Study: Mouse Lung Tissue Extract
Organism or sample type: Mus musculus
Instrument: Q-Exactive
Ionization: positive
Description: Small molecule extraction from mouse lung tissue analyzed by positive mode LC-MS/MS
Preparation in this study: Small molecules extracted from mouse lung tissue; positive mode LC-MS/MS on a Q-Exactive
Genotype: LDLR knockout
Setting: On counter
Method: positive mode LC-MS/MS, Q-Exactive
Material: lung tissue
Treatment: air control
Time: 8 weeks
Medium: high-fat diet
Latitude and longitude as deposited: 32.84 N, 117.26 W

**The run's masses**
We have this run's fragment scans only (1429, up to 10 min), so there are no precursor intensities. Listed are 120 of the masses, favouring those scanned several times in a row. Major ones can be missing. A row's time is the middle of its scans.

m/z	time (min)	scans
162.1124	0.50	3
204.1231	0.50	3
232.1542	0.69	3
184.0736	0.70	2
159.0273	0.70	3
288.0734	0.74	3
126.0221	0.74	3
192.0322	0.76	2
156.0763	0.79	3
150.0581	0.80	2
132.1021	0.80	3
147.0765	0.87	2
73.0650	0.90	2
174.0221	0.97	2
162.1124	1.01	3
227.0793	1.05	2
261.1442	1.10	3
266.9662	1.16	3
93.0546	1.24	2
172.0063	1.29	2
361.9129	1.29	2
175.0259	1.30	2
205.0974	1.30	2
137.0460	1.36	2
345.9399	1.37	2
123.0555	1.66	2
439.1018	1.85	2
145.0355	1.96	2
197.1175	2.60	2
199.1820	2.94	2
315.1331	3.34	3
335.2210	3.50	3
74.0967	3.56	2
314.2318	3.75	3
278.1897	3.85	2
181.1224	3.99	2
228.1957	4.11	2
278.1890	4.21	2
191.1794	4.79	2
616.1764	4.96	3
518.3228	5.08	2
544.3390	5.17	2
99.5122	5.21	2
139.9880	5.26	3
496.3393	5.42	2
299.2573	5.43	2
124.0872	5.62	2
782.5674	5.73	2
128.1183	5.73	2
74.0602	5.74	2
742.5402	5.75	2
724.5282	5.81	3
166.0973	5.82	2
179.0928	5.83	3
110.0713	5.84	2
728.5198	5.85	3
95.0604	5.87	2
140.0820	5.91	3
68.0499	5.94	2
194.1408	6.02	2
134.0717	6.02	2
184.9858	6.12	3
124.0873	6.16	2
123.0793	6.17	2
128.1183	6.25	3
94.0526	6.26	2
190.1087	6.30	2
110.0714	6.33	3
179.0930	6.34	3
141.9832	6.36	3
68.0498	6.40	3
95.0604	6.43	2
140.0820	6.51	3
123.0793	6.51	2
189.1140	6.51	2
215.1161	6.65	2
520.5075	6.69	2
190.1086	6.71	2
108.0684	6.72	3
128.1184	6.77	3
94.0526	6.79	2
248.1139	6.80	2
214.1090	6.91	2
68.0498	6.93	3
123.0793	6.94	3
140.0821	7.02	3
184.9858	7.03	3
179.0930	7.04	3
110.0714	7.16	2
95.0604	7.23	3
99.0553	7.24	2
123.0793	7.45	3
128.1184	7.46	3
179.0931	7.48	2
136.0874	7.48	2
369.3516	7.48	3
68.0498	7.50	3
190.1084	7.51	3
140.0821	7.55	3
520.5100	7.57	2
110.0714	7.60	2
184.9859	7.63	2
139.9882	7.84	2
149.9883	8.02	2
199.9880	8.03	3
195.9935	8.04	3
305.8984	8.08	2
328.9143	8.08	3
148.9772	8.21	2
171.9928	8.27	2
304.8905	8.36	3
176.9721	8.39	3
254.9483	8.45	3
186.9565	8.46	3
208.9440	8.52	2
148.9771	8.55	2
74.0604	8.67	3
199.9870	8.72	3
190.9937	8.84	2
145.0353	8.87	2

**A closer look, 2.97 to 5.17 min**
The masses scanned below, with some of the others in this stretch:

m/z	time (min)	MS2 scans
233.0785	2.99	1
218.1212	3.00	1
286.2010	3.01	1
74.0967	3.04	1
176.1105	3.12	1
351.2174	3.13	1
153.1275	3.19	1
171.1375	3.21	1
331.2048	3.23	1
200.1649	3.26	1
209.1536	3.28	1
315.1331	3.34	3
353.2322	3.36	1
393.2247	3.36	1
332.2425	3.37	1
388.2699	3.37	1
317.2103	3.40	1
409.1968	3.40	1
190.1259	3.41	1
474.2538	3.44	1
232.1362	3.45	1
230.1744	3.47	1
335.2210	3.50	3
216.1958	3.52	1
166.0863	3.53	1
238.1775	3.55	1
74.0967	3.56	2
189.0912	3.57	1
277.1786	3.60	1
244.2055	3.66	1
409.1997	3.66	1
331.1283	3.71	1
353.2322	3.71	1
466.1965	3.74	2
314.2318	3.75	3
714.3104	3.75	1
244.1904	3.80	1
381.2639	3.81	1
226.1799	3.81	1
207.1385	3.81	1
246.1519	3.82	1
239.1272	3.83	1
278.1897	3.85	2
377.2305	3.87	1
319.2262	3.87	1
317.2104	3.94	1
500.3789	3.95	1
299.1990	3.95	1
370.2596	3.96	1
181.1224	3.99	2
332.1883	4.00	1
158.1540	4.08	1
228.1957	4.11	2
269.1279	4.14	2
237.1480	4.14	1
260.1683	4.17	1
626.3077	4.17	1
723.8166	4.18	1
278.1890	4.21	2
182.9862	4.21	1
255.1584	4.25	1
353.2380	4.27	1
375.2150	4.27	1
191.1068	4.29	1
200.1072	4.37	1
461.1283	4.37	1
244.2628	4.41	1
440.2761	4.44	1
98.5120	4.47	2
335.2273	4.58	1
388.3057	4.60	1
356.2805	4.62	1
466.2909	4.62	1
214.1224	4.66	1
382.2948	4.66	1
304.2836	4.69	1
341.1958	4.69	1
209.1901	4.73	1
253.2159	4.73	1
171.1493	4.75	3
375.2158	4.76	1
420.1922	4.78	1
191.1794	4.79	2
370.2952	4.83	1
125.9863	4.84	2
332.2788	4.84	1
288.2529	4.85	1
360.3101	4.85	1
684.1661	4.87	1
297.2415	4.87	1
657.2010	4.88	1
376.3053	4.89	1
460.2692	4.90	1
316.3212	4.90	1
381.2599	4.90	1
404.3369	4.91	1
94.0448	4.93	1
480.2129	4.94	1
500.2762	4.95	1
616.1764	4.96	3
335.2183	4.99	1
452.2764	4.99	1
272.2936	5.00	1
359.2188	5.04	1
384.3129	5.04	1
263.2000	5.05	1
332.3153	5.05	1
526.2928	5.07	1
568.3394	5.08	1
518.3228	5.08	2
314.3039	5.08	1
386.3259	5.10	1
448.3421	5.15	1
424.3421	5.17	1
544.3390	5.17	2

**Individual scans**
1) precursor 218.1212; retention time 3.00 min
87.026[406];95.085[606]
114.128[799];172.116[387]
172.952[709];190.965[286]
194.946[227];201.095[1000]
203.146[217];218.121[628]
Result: Tentatively 2-hexyl-1,3-thiazolidine-4-carboxylic acid, CCCCCCC1NC(C(=O)O)CS1 (C10H19NO2S, [M+H]+). Likely class: Carboxylic acids and derivatives.
Ranked candidates for C10H19NO2S [M+H]+:
  2-hexyl-1,3-thiazolidine-4-carboxylic acid, CCCCCCC1NC(C(=O)O)CS1: 56%
  2-methyl-2-pentyl-1,3-thiazolidine-4-carboxylic acid, CCCCCC1(C)NC(C(=O)O)CS1: 4%
  none of these: 40%
Fragment ions:
  87.026 C4H7S+
  95.085 C7H11+
  114.128 C7H16N+
  172.116 C9H18NS+ (loss of CH2O2)
  201.095 C10H17O2S+ (loss of NH3)
  218.121 C10H20NO2S+ precursor

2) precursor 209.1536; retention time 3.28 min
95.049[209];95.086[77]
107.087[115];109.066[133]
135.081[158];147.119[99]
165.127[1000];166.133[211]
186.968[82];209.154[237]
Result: The ion is C13H21O2+.
Fragment ions:
  95.049 C6H7O+
  95.086 C7H11+
  107.087 C8H11+
  135.081 C9H11O+ (loss of C4H10O)
  165.127 C11H17O+ (loss of C2H4O)
  209.154 C13H21O2+ precursor

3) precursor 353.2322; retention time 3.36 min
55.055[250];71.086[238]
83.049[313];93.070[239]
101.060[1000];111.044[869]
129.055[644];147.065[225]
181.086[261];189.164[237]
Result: The ion is C20H33O5+.
Fragment ions:
  55.055 C4H7+
  71.086 C5H11+
  83.049 C5H7O+
  93.070 C7H9+
  101.060 C5H9O2+
  111.044 C6H7O2+
  129.055 C6H9O3+
  147.065 C6H11O4+
  181.086 C10H13O3+
  189.164 C14H21+

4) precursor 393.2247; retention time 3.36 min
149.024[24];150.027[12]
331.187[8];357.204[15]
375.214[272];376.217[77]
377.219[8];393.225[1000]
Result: Tentatively 6-keto-PGF1a, CCCCCC(O)C=CC1C(O)CC(O)C1CC(=O)CCCCC(=O)O (C20H34O6, [M+Na]+). Likely class: Fatty Acyls.
Ranked candidates for C20H34O6 [M+Na]+:
  6-keto-PGF1a, CCCCCC(O)C=CC1C(O)CC(O)C1CC(=O)CCCCC(=O)O: 64%
  TXB2, CCCCCC(O)C=CC1OC(O)CC(O)C1CC=CCCCC(=O)O: 12%
  19R-Hydroxy-PGE1, CC(O)CCCC(O)C=CC1C(O)CC(=O)C1CCCCCCC(=O)O: 6%
  none of these: 18%
Fragment ions:
  149.024 C8H5O3+
  375.214 C20H32NaO5+ (loss of H2O)
  393.225 C20H34NaO6+ precursor

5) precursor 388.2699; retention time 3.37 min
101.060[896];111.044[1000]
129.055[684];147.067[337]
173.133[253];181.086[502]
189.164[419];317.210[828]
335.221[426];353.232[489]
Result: Appears at about the same time as scan 4, and the two masses fit one molecule, C20H34O6, as [M+Na]+ there and [M+NH4]+ here. That would make the ion C20H38NO6+.
Fragment ions:
  101.060 C5H9O2+
  111.044 C6H7O2+
  129.055 C6H9O3+
  173.133 C13H17+
  181.086 C10H13O3+
  189.164 C14H21+
  317.210 C20H29O3+
  335.221 C20H31O4+ (loss of 2 H2O + NH3)
  353.232 C20H33O5+ (loss of H2O + NH3)

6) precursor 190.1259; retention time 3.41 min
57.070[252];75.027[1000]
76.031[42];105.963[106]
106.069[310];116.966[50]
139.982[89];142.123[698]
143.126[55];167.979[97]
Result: C9H20NOS+; most likely C9H19NOS as [M+H]+. No structure assigned.
Fragment ions:
  57.070 C4H9+
  75.027 C3H7S+
  106.069 C4H12NS+ (loss of C5H8O)
  142.123 C8H16NO+ (loss of CH4S)

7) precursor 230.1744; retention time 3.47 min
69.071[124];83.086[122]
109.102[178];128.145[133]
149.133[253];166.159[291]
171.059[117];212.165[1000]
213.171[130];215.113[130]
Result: C12H24NO3+; most likely C12H23NO3 as [M+H]+. No structure assigned. Likely class: Fatty Acyls.
Ranked candidates for C12H23NO3 [M+H]+:
  12-amino-12-oxododecanoic acid, NC(=O)CCCCCCCCCCC(=O)O (in silico): 21%
  none of these: 79%
Fragment ions:
  69.071 C5H9+
  83.086 C6H11+
  149.133 C11H17+
  166.159 C11H20N+ (loss of CH2O2 + H2O)
  212.165 C12H22NO2+ (loss of H2O)

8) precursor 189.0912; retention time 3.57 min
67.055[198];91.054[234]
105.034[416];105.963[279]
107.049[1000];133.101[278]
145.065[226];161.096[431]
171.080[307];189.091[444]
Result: The ion is C12H13O2+.
Fragment ions:
  67.055 C5H7+
  91.054 C7H7+ (loss of C5H6O2)
  105.034 C7H5O+ (loss of C5H8O)
  107.049 C7H7O+ (loss of C5H6O)
  133.101 C10H13+ (loss of C2O2)
  145.065 C10H9O+ (loss of C2H4O)
  161.096 C11H13O+ (loss of CO)
  171.080 C12H11O+ (loss of H2O)
  189.091 C12H13O2+ precursor

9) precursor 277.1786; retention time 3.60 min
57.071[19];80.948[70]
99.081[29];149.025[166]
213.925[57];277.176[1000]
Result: Small ions: 99.081 C6H11O+, 57.071 C4H9+. Formula: undetermined. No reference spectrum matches.

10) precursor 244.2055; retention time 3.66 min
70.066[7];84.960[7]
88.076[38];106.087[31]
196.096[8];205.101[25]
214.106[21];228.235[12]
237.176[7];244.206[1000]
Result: Small ions: 70.066 C4H8N+. Possible markers: 70.066 (proline immonium). Formula: undetermined. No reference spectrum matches.

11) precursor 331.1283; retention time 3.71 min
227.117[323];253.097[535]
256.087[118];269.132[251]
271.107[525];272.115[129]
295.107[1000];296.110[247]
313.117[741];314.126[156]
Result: C17H19N2O5+; most likely C17H18N2O5 as [M+H]+. No structure assigned.
Ranked candidates for C17H18N2O5 [M+H]+:
  CC(=O)Nc1cccc(C2C(C(=O)O)=C(C)NC(C)=C2C(=O)O)c1 (in silico): 11%
  none of these: 89%
Fragment ions:
  227.117 C14H15N2O+
  253.097 C15H13N2O2+ (loss of C2H6O3)
  271.107 C15H15N2O3+ (loss of C2H4O2)
  272.115 C15H16N2O3+•
  295.107 C17H15N2O3+ (loss of 2 H2O)
  313.117 C17H17N2O4+ (loss of H2O)
  314.126 C17H18N2O4+•

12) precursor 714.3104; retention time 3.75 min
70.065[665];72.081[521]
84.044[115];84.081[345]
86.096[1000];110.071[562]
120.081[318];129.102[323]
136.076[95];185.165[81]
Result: Small ions: 120.081 C8H10N+, 86.096 C5H12N+, 84.081 C5H10N+, 84.044 C4H6NO+, 72.081 C4H10N+, 70.065 C4H8N+. Possible markers: 120.081 (phenylalanine immonium), 86.096 (leucine or isoleucine immonium), 84.081 (lysine or pipecolate immonium). Formula: undetermined. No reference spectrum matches.

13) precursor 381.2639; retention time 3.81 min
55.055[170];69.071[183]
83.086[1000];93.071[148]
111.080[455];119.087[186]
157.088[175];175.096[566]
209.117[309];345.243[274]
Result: The ion is C22H37O5+. Likely class: Fatty Acyls.
Fragment ions:
  55.055 C4H7+
  69.071 C5H9+
  83.086 C6H11+
  93.071 C7H9+
  111.080 C7H11O+
  175.096 C8H15O4+
  209.117 C12H17O3+
  345.243 C22H33O3+ (loss of 2 H2O)

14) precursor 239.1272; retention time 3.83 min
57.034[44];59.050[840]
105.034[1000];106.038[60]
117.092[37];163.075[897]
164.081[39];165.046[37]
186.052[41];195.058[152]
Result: C13H19O4+; most likely C13H18O4 as [M+H]+. No structure assigned. Likely class: Benzene and substituted derivatives.
Ranked candidates for C13H18O4 [M+H]+:
  1-(1-hydroxypropan-2-yloxy)propan-2-yl benzoate, CC(CO)OCC(C)OC(=O)c1ccccc1: 5%
  3-(3-hydroxypropoxy)propyl benzoate, O=C(OCCCOCCCO)c1ccccc1: 4%
  1-(2-hydroxypropoxy)propan-2-yl benzoate, CC(O)COCC(C)OC(=O)c1ccccc1: 3%
  none of these: 88%
Fragment ions:
  57.034 C3H5O+
  59.050 C3H7O+
  105.034 C7H5O+
  163.075 C10H11O2+ (loss of C3H8O2)

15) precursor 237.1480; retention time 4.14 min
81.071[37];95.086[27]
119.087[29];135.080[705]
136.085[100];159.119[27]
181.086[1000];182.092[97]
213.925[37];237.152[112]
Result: The ion is C14H21O3+.
Fragment ions:
  135.080 C9H11O+
  181.086 C10H13O3+ (loss of C4H8)

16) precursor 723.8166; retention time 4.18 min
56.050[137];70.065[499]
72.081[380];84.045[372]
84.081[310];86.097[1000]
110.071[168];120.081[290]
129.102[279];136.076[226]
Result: Small ions: 120.081 C8H10N+, 86.097 C5H12N+, 84.081 C5H10N+, 84.045 C4H6NO+, 72.081 C4H10N+, 70.065 C4H8N+, 56.050 C3H6N+. Possible markers: 120.081 (phenylalanine immonium), 86.097 (leucine or isoleucine immonium), 84.081 (lysine or pipecolate immonium). Formula: undetermined. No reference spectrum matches.

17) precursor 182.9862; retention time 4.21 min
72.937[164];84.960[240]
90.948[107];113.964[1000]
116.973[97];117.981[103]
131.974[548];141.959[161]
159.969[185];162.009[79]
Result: Reads as inorganic or metal-containing ion.

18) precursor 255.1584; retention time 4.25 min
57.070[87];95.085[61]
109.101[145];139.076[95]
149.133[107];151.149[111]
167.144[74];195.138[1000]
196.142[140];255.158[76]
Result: The ion is C14H23O4+.
Fragment ions:
  57.070 C4H9+
  95.085 C7H11+
  109.101 C8H13+
  139.076 C8H11O2+
  149.133 C11H17+
  151.149 C11H19+
  167.144 C11H19O+ (loss of C3H4O3)
  195.138 C12H19O2+ (loss of C2H4O2)
  255.158 C14H23O4+ precursor

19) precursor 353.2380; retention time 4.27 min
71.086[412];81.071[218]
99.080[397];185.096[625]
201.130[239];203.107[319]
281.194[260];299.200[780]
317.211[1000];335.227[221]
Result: Neutral losses: H2O to 335.227. Small ions: 81.071 C6H9+, 71.086 C5H11+. Formula: undetermined. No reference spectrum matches.

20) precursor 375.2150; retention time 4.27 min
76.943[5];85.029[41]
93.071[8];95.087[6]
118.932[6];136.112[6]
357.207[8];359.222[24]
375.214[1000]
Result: The ion is C20H32NaO5+.
Fragment ions:
  85.029 C4H5O2+
  93.071 C7H9+
  95.087 C7H11+
  375.214 C20H32NaO5+ precursor

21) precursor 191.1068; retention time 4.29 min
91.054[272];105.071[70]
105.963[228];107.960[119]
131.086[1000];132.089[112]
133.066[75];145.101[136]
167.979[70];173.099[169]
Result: Neutral losses: CH2O2 to 145.101, C2H4O2 to 131.086. Candidate ion formulas, none certain: C12H15O2+, score 0.94. Under C12H15O2+: fragment formulas: 145.101 C11H13+, 131.086 C10H11+, 105.071 C8H9+, 91.054 C7H7+. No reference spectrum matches.

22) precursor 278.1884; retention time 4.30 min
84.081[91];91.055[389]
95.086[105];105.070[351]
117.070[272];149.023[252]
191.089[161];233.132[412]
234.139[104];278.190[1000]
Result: The ion is C20H24N+. Likely class: Dibenzocycloheptenes.
Fragment ions:
  84.081 C5H10N+
  91.055 C7H7+
  95.086 C7H11+
  105.070 C8H9+
  117.070 C9H9+
  233.132 C18H17+ (loss of C2H7N)
  234.139 C18H18+•
  278.190 C20H24N+ precursor

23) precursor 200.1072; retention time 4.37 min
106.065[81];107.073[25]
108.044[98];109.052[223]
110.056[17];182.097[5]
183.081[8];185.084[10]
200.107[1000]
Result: C13H14NO+; most likely C13H13NO as [M+H]+. No structure assigned. Likely class: Benzene and substituted derivatives.
Fragment ions:
  106.065 C7H8N+ (loss of C6H6O)
  107.073 C7H9N+•
  108.044 C6H6NO+ (loss of C7H8)
  109.052 C6H7NO+•
  200.107 C13H14NO+ precursor

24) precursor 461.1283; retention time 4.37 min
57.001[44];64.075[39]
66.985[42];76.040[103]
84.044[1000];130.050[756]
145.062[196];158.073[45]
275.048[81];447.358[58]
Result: Small ions: 130.050 C5H8NO3+, 84.044 C4H6NO+, 76.040 C2H6NO2+. Possible markers: 84.044 (glutamate or glutamine fragment). Formula: undetermined. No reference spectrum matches.

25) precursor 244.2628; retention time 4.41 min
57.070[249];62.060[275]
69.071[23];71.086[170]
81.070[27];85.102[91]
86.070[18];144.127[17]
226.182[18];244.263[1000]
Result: C15H34NO+; most likely C15H33NO as [M+H]+. No structure assigned.
Ranked candidates for C15H33NO [M+H]+:
  2-(tridecan-2-ylamino)ethanol, CCCCCCCCCCCC(C)NCCO: 15%
  none of these: 85%
Fragment ions:
  57.070 C4H9+
  62.060 C2H8NO+
  69.071 C5H9+
  71.086 C5H11+
  81.070 C6H9+
  85.102 C6H13+
  244.263 C15H34NO+ precursor

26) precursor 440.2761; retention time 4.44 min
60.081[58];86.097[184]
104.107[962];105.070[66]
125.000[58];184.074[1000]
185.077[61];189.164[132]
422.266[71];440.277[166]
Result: Fragments are those of a lysophosphatidylcholine. Mass fits LPC 12:0, C20H42NO7P, as [M+H]+.
Fragment ions:
  60.081 C3H10N+
  86.097 C5H12N+
  104.107 C5H14NO+
  105.070 C8H9+
  125.000 C2H6O4P+
  184.074 C5H15NO4P+
  189.164 C14H21+
  422.266 C20H41NO6P+ (loss of H2O)
  440.277 C20H43NO7P+ precursor

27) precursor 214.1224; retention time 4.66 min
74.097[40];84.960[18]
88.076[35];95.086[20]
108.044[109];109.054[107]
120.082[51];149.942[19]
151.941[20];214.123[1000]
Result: The ion is C14H16NO+. A better scan would help confirm this.

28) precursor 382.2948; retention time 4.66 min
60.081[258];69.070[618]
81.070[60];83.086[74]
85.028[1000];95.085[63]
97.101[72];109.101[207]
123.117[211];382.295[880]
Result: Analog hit: CAR 18:2 | [M+H]+ | delta -42.0470 | -C3H6. Likely C22H39NO4, observed as [M+H]+. Probably C3H6 fewer (shorter chain); the site is not known. Treat the relationship as a lead only.
Fragment ions:
  60.081 C3H10N+
  69.070 C5H9+
  81.070 C6H9+
  83.086 C6H11+
  85.028 C4H5O2+
  95.085 C7H11+
  97.101 C7H13+
  109.101 C8H13+
  123.117 C9H15+
  382.295 C22H40NO4+ precursor

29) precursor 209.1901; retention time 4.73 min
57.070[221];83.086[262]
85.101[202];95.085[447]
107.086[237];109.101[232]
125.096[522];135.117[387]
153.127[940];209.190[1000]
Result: The ion is C14H25O+.
Fragment ions:
  57.070 C4H9+
  83.086 C6H11+
  85.101 C6H13+
  95.085 C7H11+
  107.086 C8H11+
  109.101 C8H13+
  125.096 C8H13O+ (loss of C6H12)
  135.117 C10H15+ (loss of C4H10O)
  153.127 C10H17O+ (loss of C4H8)
  209.190 C14H25O+ precursor

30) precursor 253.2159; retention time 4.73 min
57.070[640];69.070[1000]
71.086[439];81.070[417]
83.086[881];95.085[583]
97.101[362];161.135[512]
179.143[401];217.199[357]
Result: The ion is C16H29O2+.
Fragment ions:
  57.070 C4H9+
  69.070 C5H9+
  71.086 C5H11+
  81.070 C6H9+
  83.086 C6H11+
  95.085 C7H11+
  97.101 C7H13+
  179.143 C12H19O+ (loss of C4H10O)

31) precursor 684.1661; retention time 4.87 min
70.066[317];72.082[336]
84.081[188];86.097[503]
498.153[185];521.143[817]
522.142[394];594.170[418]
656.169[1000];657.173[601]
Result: Neutral losses: CO to 656.169. Small ions: 86.097 C5H12N+, 84.081 C5H10N+, 72.082 C4H10N+, 70.066 C4H8N+. Possible markers: 86.097 (leucine or isoleucine immonium), 84.081 (lysine or pipecolate immonium), 70.066 (proline immonium). Formula: undetermined. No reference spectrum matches.

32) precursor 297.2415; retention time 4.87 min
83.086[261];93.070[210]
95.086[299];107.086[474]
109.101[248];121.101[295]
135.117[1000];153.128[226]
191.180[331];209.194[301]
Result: The ion is C18H33O3+.
Fragment ions:
  83.086 C6H11+
  93.070 C7H9+
  95.086 C7H11+
  107.086 C8H11+
  109.101 C8H13+
  121.101 C9H13+
  135.117 C10H15+
  153.128 C10H17O+
  191.180 C14H23+

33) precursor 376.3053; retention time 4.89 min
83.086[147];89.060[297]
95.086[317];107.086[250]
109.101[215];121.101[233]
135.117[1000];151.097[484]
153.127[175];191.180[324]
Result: C20H42NO5+; most likely C20H38O5 as [M+NH4]+. No structure assigned.
Fragment ions:
  83.086 C6H11+
  95.086 C7H11+
  107.086 C8H11+
  109.101 C8H13+
  121.101 C9H13+
  135.117 C10H15+
  151.097 C6H15O4+
  153.127 C10H17O+
  191.180 C14H23+

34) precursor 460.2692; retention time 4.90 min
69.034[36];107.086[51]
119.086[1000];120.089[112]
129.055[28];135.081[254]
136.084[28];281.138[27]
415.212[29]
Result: Small ions: 119.086 C9H11+, 107.086 C8H11+. Formula: undetermined. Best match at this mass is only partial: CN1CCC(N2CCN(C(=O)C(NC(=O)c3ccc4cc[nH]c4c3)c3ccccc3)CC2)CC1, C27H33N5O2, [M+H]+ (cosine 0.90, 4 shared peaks).

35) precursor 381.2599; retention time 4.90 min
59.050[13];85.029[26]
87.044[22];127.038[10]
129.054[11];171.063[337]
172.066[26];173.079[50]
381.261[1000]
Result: Elutes with scan 33, and together they fit one molecule, C20H38O5, as [M+NH4]+ there and [M+Na]+ here. So this ion is probably C20H38NaO5+.
Fragment ions:
  85.029 C4H5O2+
  87.044 C4H7O2+
  171.063 C6H12NaO4+
  173.079 C6H14NaO4+
  381.261 C20H38NaO5+ precursor

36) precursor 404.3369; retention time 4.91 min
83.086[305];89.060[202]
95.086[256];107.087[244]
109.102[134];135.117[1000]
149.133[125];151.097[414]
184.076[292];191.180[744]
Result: Tentative composition C22H46NO5+. A better scan would help confirm this.
Fragment ions:
  83.086 C6H11+
  95.086 C7H11+
  107.087 C8H11+
  109.102 C8H13+
  135.117 C10H15+
  149.133 C11H17+
  151.097 C6H15O4+
  191.180 C14H23+

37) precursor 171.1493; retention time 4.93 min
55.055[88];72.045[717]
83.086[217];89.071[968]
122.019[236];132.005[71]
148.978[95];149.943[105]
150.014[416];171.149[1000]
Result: Tentatively 3-Cyclohexyl-1,1-dimethylurea, CN(C)C(=O)NC1CCCCC1 (C9H18N2O, [M+H]+).
Ranked candidates for C9H18N2O [M+H]+:
  3-Cyclohexyl-1,1-dimethylurea, CN(C)C(=O)NC1CCCCC1: 62%
  none of these: 38%
Fragment ions:
  55.055 C4H7+
  72.045 C3H6NO+ (loss of C6H13N)
  83.086 C6H11+ (loss of C3H8N2O)
  89.071 C3H9N2O+ (loss of C6H10)
  171.149 C9H19N2O+ precursor

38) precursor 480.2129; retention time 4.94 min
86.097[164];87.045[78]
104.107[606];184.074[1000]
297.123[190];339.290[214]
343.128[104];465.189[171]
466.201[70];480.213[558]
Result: Small ions: 104.107 C5H14NO+, 87.045 C4H7O2+, 86.097 C5H12N+. Possible markers: 104.107 (choline). Candidate ion formulas, none certain: C26H30N3O6+, score 0.12. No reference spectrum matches.

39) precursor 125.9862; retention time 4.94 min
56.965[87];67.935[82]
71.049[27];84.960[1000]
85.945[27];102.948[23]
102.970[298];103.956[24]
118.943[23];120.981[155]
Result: Likely calcium adduct ion: CaC3H4NO2+.

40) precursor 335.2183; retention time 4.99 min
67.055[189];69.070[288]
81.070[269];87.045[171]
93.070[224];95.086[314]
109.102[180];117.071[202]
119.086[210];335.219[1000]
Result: Small ions: 119.086 C9H11+, 109.102 C8H13+, 95.086 C7H11+, 93.070 C7H9+, 87.045 C4H7O2+, 81.070 C6H9+, 69.070 C5H9+, 67.055 C5H7+. Candidate ion formulas, none certain: C15H31N2O6+, score 0.12. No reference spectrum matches. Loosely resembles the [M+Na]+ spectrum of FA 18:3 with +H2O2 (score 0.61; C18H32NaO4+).

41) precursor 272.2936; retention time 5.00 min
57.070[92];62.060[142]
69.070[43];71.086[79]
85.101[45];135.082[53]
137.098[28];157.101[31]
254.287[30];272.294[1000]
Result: C17H38NO+; most likely C17H37NO as [M+H]+. No structure assigned.
Fragment ions:
  57.070 C4H9+
  62.060 C2H8NO+
  69.070 C5H9+
  71.086 C5H11+
  85.101 C6H13+
  272.294 C17H38NO+ precursor

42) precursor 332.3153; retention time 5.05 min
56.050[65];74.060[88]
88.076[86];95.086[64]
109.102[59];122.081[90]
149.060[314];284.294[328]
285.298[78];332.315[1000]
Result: Tentative composition C19H42NO3+.
Ranked candidates for C19H42NO3 [M]+:
  CCCCCCCCCCCCCCC[N+](O)(CCO)CCO (in silico): 14%
  none of these: 86%
Fragment ions:
  56.050 C3H6N+
  74.060 C3H8NO+
  88.076 C4H10NO+
  95.086 C7H11+
  109.102 C8H13+
  122.081 C4H12NO3+
  284.294 C18H38NO+ (loss of CH4O2)
  332.315 C19H42NO3+ precursor

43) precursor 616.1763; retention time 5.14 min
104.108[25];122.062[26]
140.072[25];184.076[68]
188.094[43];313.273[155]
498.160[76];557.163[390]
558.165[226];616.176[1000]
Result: Small ions: 104.108 C5H14NO+. Formula: undetermined. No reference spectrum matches.

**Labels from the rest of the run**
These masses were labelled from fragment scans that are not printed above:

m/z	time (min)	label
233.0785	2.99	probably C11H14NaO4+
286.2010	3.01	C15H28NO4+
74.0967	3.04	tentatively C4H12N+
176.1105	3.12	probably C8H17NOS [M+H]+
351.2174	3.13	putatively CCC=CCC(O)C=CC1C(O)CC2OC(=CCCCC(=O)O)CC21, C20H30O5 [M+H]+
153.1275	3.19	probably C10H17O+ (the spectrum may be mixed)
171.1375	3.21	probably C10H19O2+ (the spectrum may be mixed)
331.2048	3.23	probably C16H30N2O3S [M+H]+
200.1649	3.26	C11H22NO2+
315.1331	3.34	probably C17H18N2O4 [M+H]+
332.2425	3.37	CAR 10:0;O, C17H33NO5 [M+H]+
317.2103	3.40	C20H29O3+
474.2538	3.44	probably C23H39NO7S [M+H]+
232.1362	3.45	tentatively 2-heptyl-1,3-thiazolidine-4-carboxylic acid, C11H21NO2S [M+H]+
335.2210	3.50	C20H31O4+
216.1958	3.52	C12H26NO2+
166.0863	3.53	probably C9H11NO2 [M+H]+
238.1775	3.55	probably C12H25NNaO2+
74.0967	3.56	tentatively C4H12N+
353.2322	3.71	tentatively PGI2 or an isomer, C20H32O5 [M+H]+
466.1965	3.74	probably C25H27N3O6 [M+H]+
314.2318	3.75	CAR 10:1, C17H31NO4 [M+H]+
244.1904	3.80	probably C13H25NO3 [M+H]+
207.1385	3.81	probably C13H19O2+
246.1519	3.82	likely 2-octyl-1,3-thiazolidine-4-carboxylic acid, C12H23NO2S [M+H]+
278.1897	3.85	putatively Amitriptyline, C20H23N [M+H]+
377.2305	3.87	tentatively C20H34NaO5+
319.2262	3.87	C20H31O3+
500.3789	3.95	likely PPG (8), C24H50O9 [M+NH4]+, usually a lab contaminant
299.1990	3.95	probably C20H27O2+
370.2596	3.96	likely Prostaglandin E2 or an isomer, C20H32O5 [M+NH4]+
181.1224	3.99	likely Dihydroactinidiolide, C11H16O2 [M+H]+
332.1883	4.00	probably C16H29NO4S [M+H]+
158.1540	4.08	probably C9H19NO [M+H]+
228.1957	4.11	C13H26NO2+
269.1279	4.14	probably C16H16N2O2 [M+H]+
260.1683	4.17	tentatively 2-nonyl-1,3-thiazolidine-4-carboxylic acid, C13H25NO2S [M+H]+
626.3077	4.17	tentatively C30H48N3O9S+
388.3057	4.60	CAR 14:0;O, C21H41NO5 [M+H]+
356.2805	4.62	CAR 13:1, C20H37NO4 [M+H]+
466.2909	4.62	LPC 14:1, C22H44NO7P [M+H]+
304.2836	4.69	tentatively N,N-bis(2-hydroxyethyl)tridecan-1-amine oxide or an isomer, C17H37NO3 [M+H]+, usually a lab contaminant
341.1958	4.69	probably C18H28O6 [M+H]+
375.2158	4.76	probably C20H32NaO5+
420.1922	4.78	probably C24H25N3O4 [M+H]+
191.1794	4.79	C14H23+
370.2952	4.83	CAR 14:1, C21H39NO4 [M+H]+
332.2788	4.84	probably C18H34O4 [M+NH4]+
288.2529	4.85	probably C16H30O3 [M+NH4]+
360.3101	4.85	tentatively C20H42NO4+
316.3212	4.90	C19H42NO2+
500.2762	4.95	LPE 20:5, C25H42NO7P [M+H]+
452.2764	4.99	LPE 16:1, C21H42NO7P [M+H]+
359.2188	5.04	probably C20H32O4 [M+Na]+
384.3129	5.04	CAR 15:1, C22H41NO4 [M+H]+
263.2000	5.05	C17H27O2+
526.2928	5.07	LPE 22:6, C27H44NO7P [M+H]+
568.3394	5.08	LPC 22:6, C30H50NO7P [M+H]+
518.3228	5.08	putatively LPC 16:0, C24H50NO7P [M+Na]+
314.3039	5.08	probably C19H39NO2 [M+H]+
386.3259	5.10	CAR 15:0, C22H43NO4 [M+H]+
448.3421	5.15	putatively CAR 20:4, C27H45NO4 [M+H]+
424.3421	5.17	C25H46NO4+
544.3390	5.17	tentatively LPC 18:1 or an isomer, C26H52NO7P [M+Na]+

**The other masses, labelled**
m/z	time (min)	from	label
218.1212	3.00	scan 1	tentatively 2-hexyl-1,3-thiazolidine-4-carboxylic acid, C10H19NO2S [M+H]+
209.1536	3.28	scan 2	C13H21O2+
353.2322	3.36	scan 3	C20H33O5+
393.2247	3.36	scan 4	tentatively 6-keto-PGF1a, C20H34O6 [M+Na]+
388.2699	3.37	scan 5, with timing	probably [M+NH4]+ of the molecule that gives 393.2247 (tentatively 6-keto-PGF1a)
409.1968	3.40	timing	probably [M+K]+ of the molecule that gives 393.2247 (tentatively 6-keto-PGF1a)
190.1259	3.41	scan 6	probably C9H19NOS [M+H]+
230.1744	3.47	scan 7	probably C12H23NO3 [M+H]+
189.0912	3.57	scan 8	C12H13O2+
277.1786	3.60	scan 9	unknown
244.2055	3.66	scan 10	unknown
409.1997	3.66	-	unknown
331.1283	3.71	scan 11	probably C17H18N2O5 [M+H]+
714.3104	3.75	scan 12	unknown
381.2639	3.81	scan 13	C22H37O5+
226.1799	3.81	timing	probably [M+H-H2O]+ of the molecule that gives 244.1904 (C13H25NO3)
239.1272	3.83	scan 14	probably C13H18O4 [M+H]+
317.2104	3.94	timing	probably [M+H-2H2O]+ of the molecule that gives 370.2596 (likely Prostaglandin E2 or an isomer)
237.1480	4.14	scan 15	C14H21O3+
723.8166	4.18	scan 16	unknown
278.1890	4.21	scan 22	C20H24N+
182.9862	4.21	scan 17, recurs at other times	probably an inorganic or metal-containing ion (perhaps background, or a peak's tail)
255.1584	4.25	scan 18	C14H23O4+
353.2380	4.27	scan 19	unknown
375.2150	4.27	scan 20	C20H32NaO5+
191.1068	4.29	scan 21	unknown
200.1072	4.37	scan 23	probably C13H13NO [M+H]+
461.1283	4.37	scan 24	unknown
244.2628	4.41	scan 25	probably C15H33NO [M+H]+
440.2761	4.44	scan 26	LPC 12:0, C20H42NO7P [M+H]+
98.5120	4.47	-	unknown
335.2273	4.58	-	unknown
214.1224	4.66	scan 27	probably C14H16NO+
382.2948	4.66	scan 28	probably C22H39NO4 [M+H]+
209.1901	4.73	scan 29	C14H25O+
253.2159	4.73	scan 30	C16H29O2+
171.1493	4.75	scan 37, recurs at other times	tentatively 3-Cyclohexyl-1,1-dimethylurea, C9H18N2O [M+H]+ (perhaps background, or a peak's tail)
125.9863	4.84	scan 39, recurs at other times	probably a calcium adduct ion (perhaps background, or a peak's tail)
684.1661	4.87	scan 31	unknown
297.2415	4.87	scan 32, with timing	probably [M+H-H2O]+ of the molecule that gives 332.2788 (C18H34O4)
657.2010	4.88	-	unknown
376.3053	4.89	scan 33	probably C20H38O5 [M+NH4]+
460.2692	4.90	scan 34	unknown
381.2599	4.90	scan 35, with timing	probably [M+Na]+ of the molecule that gives 376.3053 (C20H38O5)
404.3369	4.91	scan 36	tentatively C22H46NO5+
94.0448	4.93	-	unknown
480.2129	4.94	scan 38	unknown
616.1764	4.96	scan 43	unknown
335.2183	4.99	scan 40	unknown
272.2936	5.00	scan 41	probably C17H37NO [M+H]+
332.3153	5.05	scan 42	tentatively C19H42NO3+

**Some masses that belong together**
- At 3.36 min, 3 masses probably come from one molecule, tentatively 6-keto-PGF1a (C20H34O6): 393.2247 [M+Na]+, 388.2699 [M+NH4]+ and 409.1968 [M+K]+.
- At 3.80 min, 2 masses probably come from one molecule, C13H25NO3: 244.1904 [M+H]+ and 226.1799 [M+H-H2O]+.
- At 3.96 min, 2 masses probably come from one molecule, likely Prostaglandin E2 or an isomer (C20H32O5): 370.2596 [M+NH4]+ and 317.2104 [M+H-2H2O]+.
- At 4.84 min, 2 masses probably come from one molecule, C18H34O4: 332.2788 [M+NH4]+ and 297.2415 [M+H-H2O]+.
- At 4.89 min, 2 masses probably come from one molecule, C20H38O5: 376.3053 [M+NH4]+ and 381.2599 [M+Na]+.